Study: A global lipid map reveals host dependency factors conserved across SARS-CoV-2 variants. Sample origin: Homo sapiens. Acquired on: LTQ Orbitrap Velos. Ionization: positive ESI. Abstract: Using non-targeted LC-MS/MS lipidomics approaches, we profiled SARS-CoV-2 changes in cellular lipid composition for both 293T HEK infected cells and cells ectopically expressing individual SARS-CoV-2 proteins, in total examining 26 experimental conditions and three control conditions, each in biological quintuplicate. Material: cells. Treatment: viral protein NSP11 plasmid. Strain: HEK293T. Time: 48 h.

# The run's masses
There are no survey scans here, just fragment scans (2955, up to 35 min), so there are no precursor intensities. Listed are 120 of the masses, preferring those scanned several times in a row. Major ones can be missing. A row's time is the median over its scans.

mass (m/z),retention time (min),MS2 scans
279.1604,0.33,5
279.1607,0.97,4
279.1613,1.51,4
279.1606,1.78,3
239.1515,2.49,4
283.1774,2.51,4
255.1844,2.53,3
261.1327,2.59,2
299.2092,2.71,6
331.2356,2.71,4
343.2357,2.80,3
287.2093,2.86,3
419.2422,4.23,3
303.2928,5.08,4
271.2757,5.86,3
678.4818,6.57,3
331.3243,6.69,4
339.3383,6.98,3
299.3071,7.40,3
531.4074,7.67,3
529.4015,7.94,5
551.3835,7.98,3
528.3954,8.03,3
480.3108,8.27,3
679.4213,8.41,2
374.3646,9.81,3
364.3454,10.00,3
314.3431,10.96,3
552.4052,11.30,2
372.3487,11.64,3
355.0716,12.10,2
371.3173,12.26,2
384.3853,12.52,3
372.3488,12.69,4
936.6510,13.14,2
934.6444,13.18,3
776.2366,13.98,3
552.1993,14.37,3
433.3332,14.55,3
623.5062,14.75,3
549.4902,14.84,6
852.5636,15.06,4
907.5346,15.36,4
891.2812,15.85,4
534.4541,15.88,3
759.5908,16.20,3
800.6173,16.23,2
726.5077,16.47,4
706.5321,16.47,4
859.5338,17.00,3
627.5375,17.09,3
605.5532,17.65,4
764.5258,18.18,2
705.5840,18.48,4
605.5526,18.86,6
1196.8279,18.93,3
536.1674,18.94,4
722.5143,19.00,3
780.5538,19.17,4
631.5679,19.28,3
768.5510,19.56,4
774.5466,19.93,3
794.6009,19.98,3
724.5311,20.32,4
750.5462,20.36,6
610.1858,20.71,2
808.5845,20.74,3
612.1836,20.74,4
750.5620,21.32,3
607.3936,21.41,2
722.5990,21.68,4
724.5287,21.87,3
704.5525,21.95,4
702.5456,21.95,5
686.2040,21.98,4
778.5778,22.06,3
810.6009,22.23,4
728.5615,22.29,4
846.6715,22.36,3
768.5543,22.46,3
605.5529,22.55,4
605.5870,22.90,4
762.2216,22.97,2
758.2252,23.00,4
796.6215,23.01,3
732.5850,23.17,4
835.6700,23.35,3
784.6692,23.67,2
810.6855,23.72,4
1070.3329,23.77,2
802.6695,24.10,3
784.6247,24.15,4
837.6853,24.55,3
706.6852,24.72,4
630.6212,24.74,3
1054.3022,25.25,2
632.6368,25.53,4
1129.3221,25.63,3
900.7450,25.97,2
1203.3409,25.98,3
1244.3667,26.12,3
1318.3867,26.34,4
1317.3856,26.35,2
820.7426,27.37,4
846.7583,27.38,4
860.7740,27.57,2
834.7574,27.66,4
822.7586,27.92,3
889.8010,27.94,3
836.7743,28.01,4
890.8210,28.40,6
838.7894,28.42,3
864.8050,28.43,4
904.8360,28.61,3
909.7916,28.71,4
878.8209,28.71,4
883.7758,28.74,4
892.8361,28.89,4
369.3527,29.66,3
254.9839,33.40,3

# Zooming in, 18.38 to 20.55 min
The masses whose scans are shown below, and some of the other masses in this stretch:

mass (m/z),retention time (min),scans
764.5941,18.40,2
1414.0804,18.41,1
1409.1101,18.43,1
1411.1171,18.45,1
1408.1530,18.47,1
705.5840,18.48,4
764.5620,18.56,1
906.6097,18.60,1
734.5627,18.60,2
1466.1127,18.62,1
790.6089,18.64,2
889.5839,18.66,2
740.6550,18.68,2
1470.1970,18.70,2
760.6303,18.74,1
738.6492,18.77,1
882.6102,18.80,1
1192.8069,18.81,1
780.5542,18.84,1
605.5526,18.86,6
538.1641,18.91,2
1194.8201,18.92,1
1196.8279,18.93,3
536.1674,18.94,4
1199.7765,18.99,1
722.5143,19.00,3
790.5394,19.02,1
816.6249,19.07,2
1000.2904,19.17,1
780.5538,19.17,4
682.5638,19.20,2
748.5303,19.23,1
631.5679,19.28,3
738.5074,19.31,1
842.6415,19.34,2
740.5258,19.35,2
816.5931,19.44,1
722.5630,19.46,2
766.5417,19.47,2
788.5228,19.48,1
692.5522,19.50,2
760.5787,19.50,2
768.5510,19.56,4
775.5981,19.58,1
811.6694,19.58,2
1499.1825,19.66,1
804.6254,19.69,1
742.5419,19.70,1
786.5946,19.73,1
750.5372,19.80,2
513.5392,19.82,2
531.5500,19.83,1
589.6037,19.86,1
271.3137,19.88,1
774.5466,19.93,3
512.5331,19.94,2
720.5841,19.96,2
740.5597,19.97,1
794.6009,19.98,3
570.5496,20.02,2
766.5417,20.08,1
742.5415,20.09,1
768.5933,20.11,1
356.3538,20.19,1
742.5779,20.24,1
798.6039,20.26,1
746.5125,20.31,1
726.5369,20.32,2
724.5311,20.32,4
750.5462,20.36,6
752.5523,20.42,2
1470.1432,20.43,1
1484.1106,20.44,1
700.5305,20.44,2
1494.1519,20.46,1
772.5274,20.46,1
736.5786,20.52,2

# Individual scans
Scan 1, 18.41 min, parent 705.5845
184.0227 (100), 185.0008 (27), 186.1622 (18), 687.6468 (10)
Ion formula probably C47H77O4+. This scan alone may not settle the call. Some main peaks are unassigned, so the spectrum may be mixed.

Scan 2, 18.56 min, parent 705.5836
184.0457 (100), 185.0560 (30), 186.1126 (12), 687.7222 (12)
Ion formula probably C47H77O4+. This scan alone may not settle the call. Some main peaks are unassigned, so the spectrum may be mixed.

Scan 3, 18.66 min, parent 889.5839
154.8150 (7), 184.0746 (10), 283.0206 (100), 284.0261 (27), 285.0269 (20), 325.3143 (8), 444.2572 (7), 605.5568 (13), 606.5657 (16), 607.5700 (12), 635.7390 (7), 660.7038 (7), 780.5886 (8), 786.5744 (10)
Ion formula probably C47H86O13P+. This scan alone may not settle the call.

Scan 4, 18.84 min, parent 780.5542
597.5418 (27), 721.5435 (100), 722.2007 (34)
Ion formula probably C42H80NNaO8P+.
Peak formulas, by exact mass:
  m/z 597.5418 C37H74O3P+

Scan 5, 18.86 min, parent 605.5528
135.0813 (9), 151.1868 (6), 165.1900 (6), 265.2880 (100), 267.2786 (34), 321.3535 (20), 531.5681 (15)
Ion formula probably C39H73O4+.

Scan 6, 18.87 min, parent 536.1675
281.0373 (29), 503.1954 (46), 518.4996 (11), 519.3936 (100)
Reads as siloxane background ion. This scan alone may not settle the call.

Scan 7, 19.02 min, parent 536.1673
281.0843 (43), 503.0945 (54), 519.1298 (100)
Reads as siloxane background ion. This scan alone may not settle the call.

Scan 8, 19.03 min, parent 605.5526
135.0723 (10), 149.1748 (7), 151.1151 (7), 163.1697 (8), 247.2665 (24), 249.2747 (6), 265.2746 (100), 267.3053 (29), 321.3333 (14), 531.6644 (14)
Ion formula probably C39H73O4+. This scan alone may not settle the call. Some main peaks are unassigned, so the spectrum may be mixed.

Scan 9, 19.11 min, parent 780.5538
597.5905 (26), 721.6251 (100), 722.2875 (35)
Ion formula C42H80NNaO8P+; adduct and structure open. This scan alone may not settle the call. Some main peaks are unassigned, so the spectrum may be mixed.

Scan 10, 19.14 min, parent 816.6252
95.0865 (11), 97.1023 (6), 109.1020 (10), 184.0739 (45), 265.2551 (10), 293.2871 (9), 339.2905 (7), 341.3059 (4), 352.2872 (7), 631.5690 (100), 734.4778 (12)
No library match. No confident formula. Fragments with one fitting formula: 109.1020 C8H13+, 97.1023 C7H13+, 95.0865 C7H11+.

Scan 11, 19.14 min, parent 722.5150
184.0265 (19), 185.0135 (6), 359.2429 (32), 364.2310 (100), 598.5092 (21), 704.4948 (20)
Ion formula probably C41H73NO7P+. This scan alone may not settle the call.

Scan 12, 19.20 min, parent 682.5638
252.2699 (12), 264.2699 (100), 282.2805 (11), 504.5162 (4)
Likely the lipid HexCer 34:1;O2 (C40H77NO8, [M+H-H2O]+).
Peak formulas, by exact mass:
  m/z 504.5162 C34H66NO+
  m/z 282.2805 C18H36NO+
  m/z 264.2699 C18H34N+
  m/z 252.2699 C17H34N+

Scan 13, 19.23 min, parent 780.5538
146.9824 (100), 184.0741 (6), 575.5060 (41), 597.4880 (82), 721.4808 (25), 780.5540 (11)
Ion C42H80NNaO8P+, likely [M+Na]+ of C42H80NO8P; structure open. Class: Glycerophospholipids.
Peak formulas, by exact mass:
  m/z 780.5540 C42H80NNaO8P+ precursor
  m/z 721.4808 C39H71NaO8P+ loss of C3H9N
  m/z 146.9824 C2H5NaO4P+

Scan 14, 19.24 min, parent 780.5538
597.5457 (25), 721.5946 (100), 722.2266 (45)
Ion formula probably C42H80NNaO8P+. This scan alone may not settle the call. Some main peaks are unassigned, so the spectrum may be mixed.

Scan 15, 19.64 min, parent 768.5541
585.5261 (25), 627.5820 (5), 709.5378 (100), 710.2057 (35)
Ion formula probably C41H80NNaO8P+. This scan alone may not settle the call.

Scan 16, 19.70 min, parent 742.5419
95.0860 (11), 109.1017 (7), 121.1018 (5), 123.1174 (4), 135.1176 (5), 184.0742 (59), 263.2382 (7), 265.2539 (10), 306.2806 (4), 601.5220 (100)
Ion formula C41H77NO8P+; adduct and structure open. Class: Glycerophospholipids.
Peak formulas, by exact mass:
  m/z 601.5220 C39H69O4+
  m/z 306.2806 C20H36NO+
  m/z 265.2539 C18H33O+
  m/z 263.2382 C18H31O+
  m/z 184.0742 C5H15NO4P+
  m/z 135.1176 C10H15+
  m/z 123.1174 C9H15+
  m/z 121.1018 C9H13+
  m/z 109.1017 C8H13+
  m/z 95.0860 C7H11+

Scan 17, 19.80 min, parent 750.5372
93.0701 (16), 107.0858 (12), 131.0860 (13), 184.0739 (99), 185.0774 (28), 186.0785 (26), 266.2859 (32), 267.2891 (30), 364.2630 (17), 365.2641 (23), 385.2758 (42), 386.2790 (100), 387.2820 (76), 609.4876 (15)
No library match. No confident formula. Fragments with one fitting formula: 131.0860 C10H11+, 107.0858 C8H11+, 93.0701 C7H9+.

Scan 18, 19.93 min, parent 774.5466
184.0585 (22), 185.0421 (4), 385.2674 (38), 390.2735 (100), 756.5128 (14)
Ion formula probably C45H77NO7P+.

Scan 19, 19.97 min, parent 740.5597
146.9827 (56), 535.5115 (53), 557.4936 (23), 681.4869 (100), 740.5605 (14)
Tentatively the lipid PC O-32:1 (C40H80NO7P, [M+Na]+).
Peak formulas, by exact mass:
  m/z 740.5605 C40H80NNaO7P+ precursor
  m/z 681.4869 C37H71NaO7P+ loss of C3H9N
  m/z 535.5115 C35H67O3+
  m/z 146.9827 C2H5NaO4P+

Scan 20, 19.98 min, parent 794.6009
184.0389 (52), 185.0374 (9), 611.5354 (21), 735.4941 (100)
Ion formula probably C46H83NO7P+. The selected precursor is its M+2 isotope peak.

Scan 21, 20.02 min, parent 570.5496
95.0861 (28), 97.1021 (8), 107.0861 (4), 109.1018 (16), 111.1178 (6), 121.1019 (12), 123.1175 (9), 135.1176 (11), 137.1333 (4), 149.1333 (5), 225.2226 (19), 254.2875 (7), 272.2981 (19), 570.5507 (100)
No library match. No confident formula. Fragments with one fitting formula: 149.1333 C11H17+, 137.1333 C10H17+, 135.1176 C10H15+, 123.1175 C9H15+, 121.1019 C9H13+, 111.1178 C8H15+, 109.1018 C8H13+, 107.0861 C8H11+, 97.1021 C7H13+, 95.0861 C7H11+.

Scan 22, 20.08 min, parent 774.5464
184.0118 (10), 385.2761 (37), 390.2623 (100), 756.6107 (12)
Ion formula probably C45H77NO7P+.

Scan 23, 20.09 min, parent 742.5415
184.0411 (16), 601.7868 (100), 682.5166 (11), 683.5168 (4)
Ion formula probably C41H77NO8P+. This scan alone may not settle the call. Some main peaks are unassigned, so the spectrum may be mixed.

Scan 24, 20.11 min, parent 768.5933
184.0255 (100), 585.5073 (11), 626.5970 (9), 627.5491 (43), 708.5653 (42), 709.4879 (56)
Ion formula probably C44H83NO7P+. This scan alone may not settle the call.

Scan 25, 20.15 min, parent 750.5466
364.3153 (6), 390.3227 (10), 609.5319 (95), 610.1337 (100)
Ion formula probably C43H77NO7P+. This scan alone may not settle the call.

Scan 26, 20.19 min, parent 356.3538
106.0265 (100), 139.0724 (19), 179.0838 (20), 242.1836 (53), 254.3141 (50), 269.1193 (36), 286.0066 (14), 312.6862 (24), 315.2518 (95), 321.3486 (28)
Ion formula probably C22H46NO2+. Some main peaks are unassigned, so the spectrum may be mixed.

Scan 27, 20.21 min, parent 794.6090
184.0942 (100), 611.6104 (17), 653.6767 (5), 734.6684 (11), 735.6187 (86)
Ion formula probably C46H85NO7P+. This scan alone may not settle the call.

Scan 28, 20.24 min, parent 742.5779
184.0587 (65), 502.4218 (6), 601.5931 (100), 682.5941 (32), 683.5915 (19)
Ion formula probably C42H81NO7P+. This scan alone may not settle the call.
Peak formulas, by exact mass:
  m/z 601.5931 C41H77O2+

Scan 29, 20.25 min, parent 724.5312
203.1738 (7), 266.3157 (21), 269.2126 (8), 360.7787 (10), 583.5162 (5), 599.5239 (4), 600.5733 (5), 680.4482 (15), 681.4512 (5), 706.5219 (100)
Tentatively the lipid PE O-36:5 (C41H74NO7P, [M+H]+). This scan alone may not settle the call.
Peak formulas, by exact mass:
  m/z 706.5219 C41H73NO6P+ loss of H2O
  m/z 600.5733 C40H74NO2+
  m/z 269.2126 C16H29O3+

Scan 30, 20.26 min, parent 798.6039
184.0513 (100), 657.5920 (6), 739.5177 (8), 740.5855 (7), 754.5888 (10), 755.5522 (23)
Ion formula probably C45H85NO8P+.
Peak formulas, by exact mass:
  m/z 755.5522 C42H78NO8P+•
  m/z 754.5888 C44H83O7P+•

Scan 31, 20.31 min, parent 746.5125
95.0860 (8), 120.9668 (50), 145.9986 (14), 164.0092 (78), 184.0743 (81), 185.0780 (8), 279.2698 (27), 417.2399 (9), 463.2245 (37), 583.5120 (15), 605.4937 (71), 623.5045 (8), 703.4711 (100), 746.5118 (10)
Appears at about the same time as scan 29, and the two masses fit one molecule, C41H74NO7P, as [M+H]+ there and [M+Na]+ here. So this ion is probably C41H74NNaO7P+.
Peak formulas, by exact mass:
  m/z 746.5118 C41H74NNaO7P+ precursor
  m/z 703.4711 C39H69NaO7P+ loss of C2H5N
  m/z 583.5120 C39H67O3+
  m/z 463.2245 C23H37NaO6P+
  m/z 417.2399 C19H39NaO6P+
  m/z 279.2698 C19H35O+
  m/z 164.0092 C2H8NNaO4P+
  m/z 145.9986 C2H6NNaO3P+
  m/z 95.0860 C7H11+

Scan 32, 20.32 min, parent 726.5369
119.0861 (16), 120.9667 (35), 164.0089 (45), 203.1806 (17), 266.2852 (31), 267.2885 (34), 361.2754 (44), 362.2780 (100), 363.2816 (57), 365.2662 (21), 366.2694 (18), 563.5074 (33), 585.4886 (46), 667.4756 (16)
Ion formula probably C41H75NO7P+. The selected precursor is its M+2 isotope peak.

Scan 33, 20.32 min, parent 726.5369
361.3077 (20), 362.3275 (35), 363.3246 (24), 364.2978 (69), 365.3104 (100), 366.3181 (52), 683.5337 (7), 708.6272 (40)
Ion formula probably C41H75NO7P+. The selected precursor is its M+2 isotope peak.

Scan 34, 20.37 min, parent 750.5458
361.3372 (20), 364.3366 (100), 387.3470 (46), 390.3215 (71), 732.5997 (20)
Ion formula probably C43H77NO7P+. This scan alone may not settle the call.

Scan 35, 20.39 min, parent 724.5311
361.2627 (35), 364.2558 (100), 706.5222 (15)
Ion formula probably C41H75NO7P+. Class: Glycerophospholipids.
Peak formulas, by exact mass:
  m/z 706.5222 C41H73NO6P+ loss of H2O
  m/z 361.2627 C22H35NO3+•

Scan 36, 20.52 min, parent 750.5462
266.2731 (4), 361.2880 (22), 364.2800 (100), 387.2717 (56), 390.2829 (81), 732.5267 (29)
Ion formula probably C43H77NO7P+.

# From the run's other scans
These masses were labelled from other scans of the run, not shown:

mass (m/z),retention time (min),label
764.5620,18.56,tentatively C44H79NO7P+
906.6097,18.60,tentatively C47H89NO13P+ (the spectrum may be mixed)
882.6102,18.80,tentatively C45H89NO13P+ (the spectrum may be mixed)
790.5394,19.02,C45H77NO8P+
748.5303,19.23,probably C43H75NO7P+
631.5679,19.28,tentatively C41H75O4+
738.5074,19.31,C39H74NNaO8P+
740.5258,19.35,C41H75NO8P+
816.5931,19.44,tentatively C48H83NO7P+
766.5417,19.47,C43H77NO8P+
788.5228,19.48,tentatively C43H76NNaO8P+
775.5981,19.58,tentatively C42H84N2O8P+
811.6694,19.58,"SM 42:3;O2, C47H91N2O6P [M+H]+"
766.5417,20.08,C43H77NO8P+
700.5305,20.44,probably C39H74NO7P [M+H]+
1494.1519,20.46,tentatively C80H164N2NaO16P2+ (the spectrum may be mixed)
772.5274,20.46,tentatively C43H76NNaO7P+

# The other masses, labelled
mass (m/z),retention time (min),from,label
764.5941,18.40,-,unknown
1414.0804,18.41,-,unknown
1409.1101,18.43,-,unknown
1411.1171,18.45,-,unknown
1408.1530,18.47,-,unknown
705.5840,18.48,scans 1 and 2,tentatively C47H77O4+ (the spectrum may be mixed)
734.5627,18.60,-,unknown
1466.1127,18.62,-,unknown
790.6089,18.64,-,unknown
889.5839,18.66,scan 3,tentatively C47H86O13P+
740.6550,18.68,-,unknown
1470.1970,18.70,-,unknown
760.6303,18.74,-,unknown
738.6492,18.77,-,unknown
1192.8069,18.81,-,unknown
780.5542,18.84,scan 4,tentatively C42H80NNaO8P+
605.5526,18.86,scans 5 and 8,tentatively C39H73O4+
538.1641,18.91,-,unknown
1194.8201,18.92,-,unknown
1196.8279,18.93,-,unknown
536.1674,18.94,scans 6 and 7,probably a siloxane background ion
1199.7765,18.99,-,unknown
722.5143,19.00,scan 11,tentatively C41H73NO7P+
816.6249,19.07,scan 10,unknown
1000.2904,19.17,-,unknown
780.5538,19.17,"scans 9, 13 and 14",probably C42H80NO8P [M+Na]+
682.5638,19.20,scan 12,"likely HexCer 34:1;O2, C40H77NO8 [M+H-H2O]+"
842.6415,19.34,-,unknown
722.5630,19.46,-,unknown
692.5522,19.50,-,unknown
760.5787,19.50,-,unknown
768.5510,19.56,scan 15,tentatively C41H80NNaO8P+
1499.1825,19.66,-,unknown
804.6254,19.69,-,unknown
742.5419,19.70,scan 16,C41H77NO8P+
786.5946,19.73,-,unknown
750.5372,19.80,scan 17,unknown
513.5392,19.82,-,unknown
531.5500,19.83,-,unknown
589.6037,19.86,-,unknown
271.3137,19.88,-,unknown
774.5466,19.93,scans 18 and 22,tentatively C45H77NO7P+
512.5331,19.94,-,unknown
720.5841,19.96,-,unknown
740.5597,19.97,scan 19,"tentatively PC O-32:1, C40H80NO7P [M+Na]+"
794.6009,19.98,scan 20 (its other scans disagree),perhaps an isotope peak of C46H83NO7P+
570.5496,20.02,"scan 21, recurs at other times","unknown (perhaps background, or a peak's tail)"
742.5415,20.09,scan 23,tentatively C41H77NO8P+ (the spectrum may be mixed)
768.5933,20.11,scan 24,tentatively C44H83NO7P+
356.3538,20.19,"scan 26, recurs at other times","tentatively C22H46NO2+ (the spectrum may be mixed) (perhaps background, or a peak's tail)"
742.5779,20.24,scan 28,tentatively C42H81NO7P+
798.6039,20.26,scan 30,tentatively C45H85NO8P+
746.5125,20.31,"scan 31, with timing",probably [M+Na]+ of the molecule that gives 724.5311 (tentatively PE O-36:5)
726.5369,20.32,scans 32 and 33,perhaps an isotope peak of C41H75NO7P+
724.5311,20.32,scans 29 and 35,"tentatively PE O-36:5, C41H74NO7P [M+H]+"
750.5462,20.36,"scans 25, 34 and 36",tentatively C43H77NO7P+
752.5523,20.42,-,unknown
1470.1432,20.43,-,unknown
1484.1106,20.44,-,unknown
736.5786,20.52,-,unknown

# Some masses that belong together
- At 20.32 min, 2 masses probably come from one molecule, tentatively PE O-36:5 (C41H74NO7P): 724.5311 [M+H]+ and 746.5125 [M+Na]+.